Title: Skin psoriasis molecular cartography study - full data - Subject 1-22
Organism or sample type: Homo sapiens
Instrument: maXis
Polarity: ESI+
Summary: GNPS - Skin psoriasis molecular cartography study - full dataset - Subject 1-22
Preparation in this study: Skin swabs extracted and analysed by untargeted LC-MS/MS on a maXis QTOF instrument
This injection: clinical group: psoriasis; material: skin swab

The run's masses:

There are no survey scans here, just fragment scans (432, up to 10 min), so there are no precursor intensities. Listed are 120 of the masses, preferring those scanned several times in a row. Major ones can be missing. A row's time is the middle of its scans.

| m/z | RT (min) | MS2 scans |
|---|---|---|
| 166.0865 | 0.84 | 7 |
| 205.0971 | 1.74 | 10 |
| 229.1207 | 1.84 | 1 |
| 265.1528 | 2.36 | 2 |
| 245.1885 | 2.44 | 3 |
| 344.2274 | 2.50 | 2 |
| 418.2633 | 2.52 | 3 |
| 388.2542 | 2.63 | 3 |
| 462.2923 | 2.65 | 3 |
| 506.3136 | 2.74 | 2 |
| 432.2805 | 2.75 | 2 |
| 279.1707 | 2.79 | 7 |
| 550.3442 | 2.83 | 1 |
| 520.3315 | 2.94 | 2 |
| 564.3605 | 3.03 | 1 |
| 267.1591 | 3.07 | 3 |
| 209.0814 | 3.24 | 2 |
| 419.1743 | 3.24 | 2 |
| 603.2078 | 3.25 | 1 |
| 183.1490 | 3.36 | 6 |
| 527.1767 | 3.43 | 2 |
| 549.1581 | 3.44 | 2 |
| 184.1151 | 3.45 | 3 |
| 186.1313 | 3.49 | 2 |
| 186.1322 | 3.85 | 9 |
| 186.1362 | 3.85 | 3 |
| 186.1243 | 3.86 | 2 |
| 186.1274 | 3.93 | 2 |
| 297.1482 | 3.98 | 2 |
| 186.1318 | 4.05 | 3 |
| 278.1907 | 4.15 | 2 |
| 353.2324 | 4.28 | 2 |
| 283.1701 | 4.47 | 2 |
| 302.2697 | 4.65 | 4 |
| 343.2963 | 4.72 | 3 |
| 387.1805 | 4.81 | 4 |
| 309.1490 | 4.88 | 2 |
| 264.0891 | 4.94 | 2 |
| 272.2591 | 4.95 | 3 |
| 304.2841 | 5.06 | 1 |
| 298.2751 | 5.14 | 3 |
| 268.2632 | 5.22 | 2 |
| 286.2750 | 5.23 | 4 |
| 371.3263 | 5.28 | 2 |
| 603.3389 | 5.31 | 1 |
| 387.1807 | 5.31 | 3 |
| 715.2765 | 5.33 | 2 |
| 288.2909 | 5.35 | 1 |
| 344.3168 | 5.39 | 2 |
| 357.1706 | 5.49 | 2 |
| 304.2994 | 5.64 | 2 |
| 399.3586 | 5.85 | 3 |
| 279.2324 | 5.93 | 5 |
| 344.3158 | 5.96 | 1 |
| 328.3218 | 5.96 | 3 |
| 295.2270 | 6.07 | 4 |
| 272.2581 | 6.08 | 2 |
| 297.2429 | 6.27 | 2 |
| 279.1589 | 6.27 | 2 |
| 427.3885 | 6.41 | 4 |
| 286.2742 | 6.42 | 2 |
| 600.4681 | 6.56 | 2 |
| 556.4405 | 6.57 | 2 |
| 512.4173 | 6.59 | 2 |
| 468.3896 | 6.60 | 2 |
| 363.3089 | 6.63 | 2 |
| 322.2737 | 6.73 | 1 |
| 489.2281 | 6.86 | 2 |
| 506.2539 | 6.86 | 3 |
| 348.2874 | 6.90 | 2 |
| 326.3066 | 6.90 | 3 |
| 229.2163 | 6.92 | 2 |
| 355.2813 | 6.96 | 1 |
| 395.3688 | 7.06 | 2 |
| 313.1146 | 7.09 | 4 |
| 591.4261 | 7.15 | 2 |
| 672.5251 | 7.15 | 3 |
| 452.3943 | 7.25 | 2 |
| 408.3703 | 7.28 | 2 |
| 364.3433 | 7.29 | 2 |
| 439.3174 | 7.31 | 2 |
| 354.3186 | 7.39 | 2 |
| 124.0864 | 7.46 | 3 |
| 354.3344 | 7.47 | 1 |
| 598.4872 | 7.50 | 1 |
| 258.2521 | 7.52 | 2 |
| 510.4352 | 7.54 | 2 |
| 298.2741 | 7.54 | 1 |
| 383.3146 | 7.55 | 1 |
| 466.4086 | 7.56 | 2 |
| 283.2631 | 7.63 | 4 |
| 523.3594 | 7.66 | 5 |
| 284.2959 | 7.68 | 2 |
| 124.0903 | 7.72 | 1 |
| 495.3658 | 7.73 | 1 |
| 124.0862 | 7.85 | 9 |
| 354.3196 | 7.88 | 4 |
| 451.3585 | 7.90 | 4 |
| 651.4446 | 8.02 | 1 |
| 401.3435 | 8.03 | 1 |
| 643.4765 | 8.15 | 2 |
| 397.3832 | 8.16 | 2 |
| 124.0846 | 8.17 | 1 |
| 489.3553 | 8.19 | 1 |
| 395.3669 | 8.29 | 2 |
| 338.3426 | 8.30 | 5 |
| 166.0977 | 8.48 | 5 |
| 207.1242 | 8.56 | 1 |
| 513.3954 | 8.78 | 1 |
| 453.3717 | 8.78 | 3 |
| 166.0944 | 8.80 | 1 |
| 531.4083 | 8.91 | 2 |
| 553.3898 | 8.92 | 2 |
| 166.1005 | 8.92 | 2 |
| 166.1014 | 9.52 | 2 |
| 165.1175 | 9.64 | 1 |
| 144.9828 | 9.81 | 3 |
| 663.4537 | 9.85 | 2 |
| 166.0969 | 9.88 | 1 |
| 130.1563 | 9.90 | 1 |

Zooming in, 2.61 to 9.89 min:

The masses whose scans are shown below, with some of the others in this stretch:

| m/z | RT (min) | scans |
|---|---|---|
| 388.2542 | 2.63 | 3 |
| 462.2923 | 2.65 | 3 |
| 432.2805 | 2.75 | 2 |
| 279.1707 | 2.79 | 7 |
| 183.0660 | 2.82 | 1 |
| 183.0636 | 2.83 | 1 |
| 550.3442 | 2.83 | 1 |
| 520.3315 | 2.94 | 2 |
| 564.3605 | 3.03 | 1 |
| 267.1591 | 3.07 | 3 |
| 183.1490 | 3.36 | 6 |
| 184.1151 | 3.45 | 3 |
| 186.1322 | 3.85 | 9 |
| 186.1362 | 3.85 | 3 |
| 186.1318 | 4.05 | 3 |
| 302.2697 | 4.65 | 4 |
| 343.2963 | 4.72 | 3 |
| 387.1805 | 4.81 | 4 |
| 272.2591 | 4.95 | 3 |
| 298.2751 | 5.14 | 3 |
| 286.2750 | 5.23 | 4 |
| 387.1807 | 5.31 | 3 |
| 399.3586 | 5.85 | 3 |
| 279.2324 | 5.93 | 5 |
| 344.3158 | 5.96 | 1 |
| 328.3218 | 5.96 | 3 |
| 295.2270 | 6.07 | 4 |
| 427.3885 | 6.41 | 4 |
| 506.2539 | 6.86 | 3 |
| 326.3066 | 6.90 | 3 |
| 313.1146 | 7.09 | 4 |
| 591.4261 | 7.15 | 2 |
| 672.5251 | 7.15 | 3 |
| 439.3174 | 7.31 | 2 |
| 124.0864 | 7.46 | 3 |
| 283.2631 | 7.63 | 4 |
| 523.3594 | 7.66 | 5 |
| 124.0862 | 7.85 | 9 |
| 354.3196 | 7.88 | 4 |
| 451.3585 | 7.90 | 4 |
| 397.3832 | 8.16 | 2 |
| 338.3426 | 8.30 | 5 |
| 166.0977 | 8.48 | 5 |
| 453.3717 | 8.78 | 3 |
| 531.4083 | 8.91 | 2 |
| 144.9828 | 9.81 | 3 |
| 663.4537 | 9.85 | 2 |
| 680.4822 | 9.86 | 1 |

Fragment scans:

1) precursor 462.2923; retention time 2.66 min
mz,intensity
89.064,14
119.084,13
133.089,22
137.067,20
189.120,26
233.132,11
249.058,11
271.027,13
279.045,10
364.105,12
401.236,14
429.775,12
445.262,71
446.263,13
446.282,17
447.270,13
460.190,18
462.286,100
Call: Ion formula probably C19H44NO11+. A better scan would help confirm this.

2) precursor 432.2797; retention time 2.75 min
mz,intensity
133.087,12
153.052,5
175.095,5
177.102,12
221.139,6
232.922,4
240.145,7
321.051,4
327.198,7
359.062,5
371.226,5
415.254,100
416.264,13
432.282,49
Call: Ion formula probably C18H42NO10+. This ion alone may not settle the call.
Peak assignments:
  175.095: C8H15O4+
  221.139: C10H21O5+
  240.145: C9H22NO6+
  371.226: C16H35O9+ (C2H7NO lost)
  415.254: C18H39O10+ (NH3 lost)
  432.282: C18H42NO10+ precursor

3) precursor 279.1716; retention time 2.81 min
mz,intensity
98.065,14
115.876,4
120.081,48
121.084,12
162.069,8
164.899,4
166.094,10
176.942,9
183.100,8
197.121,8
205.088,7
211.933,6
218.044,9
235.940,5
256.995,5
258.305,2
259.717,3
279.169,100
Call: Ion formula C15H23N2O3+; adduct and structure open. A better scan would help confirm this.

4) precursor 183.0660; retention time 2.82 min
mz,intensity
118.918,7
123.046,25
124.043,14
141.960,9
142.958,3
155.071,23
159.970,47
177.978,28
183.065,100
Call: Ion formula C9H11O4+; adduct and structure open. A better scan would help confirm this.

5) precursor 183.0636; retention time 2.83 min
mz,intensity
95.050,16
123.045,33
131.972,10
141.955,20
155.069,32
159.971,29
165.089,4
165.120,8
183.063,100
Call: Neutral losses: CO to 155.069.

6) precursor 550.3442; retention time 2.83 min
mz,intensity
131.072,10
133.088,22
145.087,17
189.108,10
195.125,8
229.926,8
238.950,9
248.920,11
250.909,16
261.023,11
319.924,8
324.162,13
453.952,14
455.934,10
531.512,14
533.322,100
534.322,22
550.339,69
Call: Ion formula C23H52NO13+; adduct and structure open. A better scan would help confirm this.

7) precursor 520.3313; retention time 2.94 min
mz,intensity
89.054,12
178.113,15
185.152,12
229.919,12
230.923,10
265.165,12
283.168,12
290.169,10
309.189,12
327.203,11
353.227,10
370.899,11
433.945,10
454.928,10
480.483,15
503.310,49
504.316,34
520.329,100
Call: Ion formula probably C22H50NO12+. A better scan would help confirm this.

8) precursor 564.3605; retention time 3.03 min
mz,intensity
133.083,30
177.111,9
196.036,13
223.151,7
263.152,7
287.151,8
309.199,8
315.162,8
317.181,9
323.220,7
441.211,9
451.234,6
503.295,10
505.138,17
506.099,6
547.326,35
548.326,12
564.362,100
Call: Ion formula C24H54NO13+; adduct and structure open. A better scan would help confirm this.

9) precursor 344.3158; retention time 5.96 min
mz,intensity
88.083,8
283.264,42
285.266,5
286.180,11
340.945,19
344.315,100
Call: Ion formula C20H42NO3+; adduct and structure open.
Peak assignments:
  283.264: C18H35O2+ (C2H7NO lost)
  344.315: C20H42NO3+ precursor

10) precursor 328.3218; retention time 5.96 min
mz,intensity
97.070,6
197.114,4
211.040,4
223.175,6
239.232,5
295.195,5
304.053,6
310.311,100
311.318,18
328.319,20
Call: Ion formula C20H42NO2+; adduct and structure open.
Peak assignments:
  310.311: C20H40NO+ (H2O lost)
  328.319: C20H42NO2+ precursor

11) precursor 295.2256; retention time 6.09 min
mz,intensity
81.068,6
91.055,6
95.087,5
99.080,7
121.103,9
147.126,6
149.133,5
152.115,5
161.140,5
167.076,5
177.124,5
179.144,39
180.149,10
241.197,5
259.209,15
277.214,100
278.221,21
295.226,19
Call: C18H31O3+; most likely C18H30O3 as [M+H]+. No structure assigned.
Peak assignments:
  91.055: C7H7+
  99.080: C6H11O+
  149.133: C11H17+
  179.144: C12H19O+
  241.197: C18H25+ (3 H2O lost)
  277.214: C18H29O2+ (H2O lost)
  295.226: C18H31O3+ precursor

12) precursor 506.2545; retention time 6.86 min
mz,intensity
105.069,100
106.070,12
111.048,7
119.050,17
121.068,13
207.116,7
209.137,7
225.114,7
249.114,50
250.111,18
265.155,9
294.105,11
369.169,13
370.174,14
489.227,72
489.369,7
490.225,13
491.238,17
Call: Ion formula C30H36NO6+; adduct and structure open.
Peak assignments:
  105.069: C8H9+
  207.116: C16H15+
  209.137: C9H21O5+
  249.114: C17H15NO+•
  369.169: C22H25O5+
  370.174: C29H22+•
  489.227: C30H33O6+ (NH3 lost)
  490.225: C29H32NO6+ (CH4 lost)

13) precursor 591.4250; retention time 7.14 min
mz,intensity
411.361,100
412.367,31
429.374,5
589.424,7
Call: C35H59O7+; most likely C35H58O7 as [M+H]+. No structure assigned.
Ranked candidates for C35H58O7 [M+H]+:
  CCC(CCC(C)C1CCC2C3C(=O)C=C4CC(OC5OC(CO)C(O)C(O)C5O)CCC4(C)C3CCC12C)C(C)C 47%
  something else 53%
Peak assignments:
  411.361: C29H47O+
  429.374: C29H49O2+

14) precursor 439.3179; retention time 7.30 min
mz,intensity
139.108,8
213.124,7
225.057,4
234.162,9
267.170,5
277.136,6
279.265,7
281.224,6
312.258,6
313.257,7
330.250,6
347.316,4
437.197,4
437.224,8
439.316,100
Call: Ion formula C27H44NaO3+; adduct and structure open. This ion alone may not settle the call.
Peak assignments:
  139.108: C7H16NaO+
  213.124: C13H18NaO+
  234.162: C15H22O2+•
  267.170: C17H24NaO+
  279.265: C17H36NaO+
  439.316: C27H44NaO3+ precursor

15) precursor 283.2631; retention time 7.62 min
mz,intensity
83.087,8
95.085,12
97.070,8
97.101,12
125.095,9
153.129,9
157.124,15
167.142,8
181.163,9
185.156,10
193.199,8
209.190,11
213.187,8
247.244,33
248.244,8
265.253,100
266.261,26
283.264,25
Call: Ion formula C18H35O2+; adduct and structure open.
Peak assignments:
  95.085: C7H11+
  97.101: C7H13+
  125.095: C8H13O+
  167.142: C11H19O+
  209.190: C14H25O+ (C4H10O lost)
  247.244: C18H31+ (2 H2O lost)
  265.253: C18H33O+ (H2O lost)
  283.264: C18H35O2+ precursor

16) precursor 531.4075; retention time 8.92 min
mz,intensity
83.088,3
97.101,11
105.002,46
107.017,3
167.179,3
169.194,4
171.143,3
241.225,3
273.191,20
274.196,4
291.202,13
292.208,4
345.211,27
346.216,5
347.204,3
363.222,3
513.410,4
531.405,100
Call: C30H59O5S+; most likely C30H58O5S as [M+H]+. No structure assigned.
Ranked candidates for C30H58O5S [M+H]+:
  Didodecyl 3,3'-sulphinylbispropionate, CCCCCCCCCCCCOC(=O)CC[S+]([O-])CCC(=O)OCCCCCCCCCCCC 21%
  CCCCCCCCCCCCOC(=O)CCSCCC(=O)OCCCCCCC(O)CCCCC 12%
  something else 67%
Peak assignments:
  97.101: C7H13+
  105.002: C3H5O2S+
  107.017: C3H7O2S+
  167.179: C12H23+
  169.194: C12H25+
  345.211: C18H33O4S+
  363.222: C18H35O5S+
  531.405: C30H59O5S+ precursor

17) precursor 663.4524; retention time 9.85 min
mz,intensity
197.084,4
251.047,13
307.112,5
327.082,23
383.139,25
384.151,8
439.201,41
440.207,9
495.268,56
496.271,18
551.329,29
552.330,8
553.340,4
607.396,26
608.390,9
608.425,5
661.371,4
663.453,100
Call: Tentative: Tris(2,4-di-tert-butylphenyl)phosphate (C42H63O4P, [M+H]+), CC(C)(C)c1ccc(OP(=O)(Oc2ccc(C(C)(C)C)cc2C(C)(C)C)Oc2ccc(C(C)(C)C)cc2C(C)(C)C)c(C(C)(C)C)c1, or a close isomer.
Peak assignments:
  383.139: C22H24O4P+
  439.201: C26H32O4P+
  495.268: C30H40O4P+
  551.329: C34H48O4P+
  553.340: C34H50O4P+
  663.453: C42H64O4P+ precursor

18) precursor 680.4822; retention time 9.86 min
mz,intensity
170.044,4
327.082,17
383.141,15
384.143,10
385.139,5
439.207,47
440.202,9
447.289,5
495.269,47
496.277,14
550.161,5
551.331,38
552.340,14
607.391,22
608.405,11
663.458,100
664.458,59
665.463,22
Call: Elutes with scan 17, and the two masses fit one molecule, C42H63O4P, as [M+H]+ there and [M+NH4]+ here. Likely Tris(2,4-di-tert-butylphenyl)phosphate, CC(C)(C)c1ccc(OP(=O)(Oc2ccc(C(C)(C)C)cc2C(C)(C)C)Oc2ccc(C(C)(C)C)cc2C(C)(C)C)c(C(C)(C)C)c1 (C42H63O4P, [M+NH4]+).
Ranked candidates for C42H63O4P [M+NH4]+:
  Tris(2,4-di-tert-butylphenyl)phosphate, CC(C)(C)c1ccc(OP(=O)(Oc2ccc(C(C)(C)C)cc2C(C)(C)C)Oc2ccc(C(C)(C)C)cc2C(C)(C)C)c(C(C)(C)C)c1 81%
  something else 19%
Peak assignments:
  383.141: C22H24O4P+
  495.269: C30H40O4P+
  496.277: C30H41O4P+•
  551.331: C34H48O4P+
  552.340: C34H49O4P+•
  607.391: C38H56O4P+ (C4H11N lost)
  663.458: C42H64O4P+ (NH3 lost)
  664.458: C42H65O4P+•

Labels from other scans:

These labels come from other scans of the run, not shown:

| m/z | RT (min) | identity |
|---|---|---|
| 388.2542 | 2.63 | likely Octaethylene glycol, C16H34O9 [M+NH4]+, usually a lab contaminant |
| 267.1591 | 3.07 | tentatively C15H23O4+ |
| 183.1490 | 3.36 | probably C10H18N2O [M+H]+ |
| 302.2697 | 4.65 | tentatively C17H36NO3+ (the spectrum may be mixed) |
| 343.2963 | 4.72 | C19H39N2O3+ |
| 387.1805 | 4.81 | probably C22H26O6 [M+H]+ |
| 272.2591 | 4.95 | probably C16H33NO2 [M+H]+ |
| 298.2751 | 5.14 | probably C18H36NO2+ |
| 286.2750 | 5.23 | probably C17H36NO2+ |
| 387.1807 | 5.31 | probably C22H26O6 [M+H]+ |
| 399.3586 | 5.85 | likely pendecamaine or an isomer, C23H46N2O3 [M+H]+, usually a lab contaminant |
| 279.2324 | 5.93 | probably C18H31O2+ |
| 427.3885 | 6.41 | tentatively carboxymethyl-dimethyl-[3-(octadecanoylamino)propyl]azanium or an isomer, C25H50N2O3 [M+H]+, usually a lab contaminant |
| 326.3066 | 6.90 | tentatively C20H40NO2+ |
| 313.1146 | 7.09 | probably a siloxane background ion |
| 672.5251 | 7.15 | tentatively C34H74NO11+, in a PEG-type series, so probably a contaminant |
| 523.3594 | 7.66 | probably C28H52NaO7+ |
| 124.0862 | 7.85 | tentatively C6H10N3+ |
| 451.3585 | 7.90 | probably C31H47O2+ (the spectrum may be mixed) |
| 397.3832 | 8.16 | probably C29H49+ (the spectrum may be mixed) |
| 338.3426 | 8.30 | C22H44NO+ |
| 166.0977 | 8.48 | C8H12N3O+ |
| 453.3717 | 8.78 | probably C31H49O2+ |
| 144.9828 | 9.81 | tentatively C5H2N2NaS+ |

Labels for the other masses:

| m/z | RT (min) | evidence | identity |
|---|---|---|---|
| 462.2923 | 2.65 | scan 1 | tentatively C19H44NO11+ |
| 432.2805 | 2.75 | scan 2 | tentatively C18H42NO10+ |
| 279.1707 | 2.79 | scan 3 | probably C15H23N2O3+ |
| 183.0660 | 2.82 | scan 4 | probably C9H11O4+ |
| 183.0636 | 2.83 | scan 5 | not assigned |
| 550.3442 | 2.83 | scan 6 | probably C23H52NO13+ |
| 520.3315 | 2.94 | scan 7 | tentatively C22H50NO12+ |
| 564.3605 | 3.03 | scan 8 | probably C24H54NO13+ |
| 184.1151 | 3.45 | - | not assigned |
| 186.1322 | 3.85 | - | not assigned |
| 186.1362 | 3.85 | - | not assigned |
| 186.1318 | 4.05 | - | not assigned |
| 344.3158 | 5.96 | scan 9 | C20H42NO3+ |
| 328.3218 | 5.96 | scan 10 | C20H42NO2+ |
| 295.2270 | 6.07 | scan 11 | probably C18H30O3 [M+H]+ |
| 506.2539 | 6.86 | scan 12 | C30H36NO6+ |
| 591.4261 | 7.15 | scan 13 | probably C35H58O7 [M+H]+ |
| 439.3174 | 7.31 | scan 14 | probably C27H44NaO3+ |
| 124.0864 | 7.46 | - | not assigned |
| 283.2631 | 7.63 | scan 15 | C18H35O2+ |
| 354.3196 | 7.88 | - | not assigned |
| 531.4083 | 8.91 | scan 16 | probably C30H58O5S [M+H]+ |
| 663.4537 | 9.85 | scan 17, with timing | probably [M+H]+ of the molecule that gives 680.4822 (likely Tris(2,4-di-tert-butylphenyl)phosphate), usually a lab contaminant |
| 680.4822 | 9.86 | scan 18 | likely Tris(2,4-di-tert-butylphenyl)phosphate, C42H63O4P [M+NH4]+, usually a lab contaminant |

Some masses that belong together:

- At 9.86 min, 2 masses probably come from one molecule, likely Tris(2,4-di-tert-butylphenyl)phosphate (C42H63O4P), usually a lab contaminant: 680.4822 [M+NH4]+ and 663.4537 [M+H]+.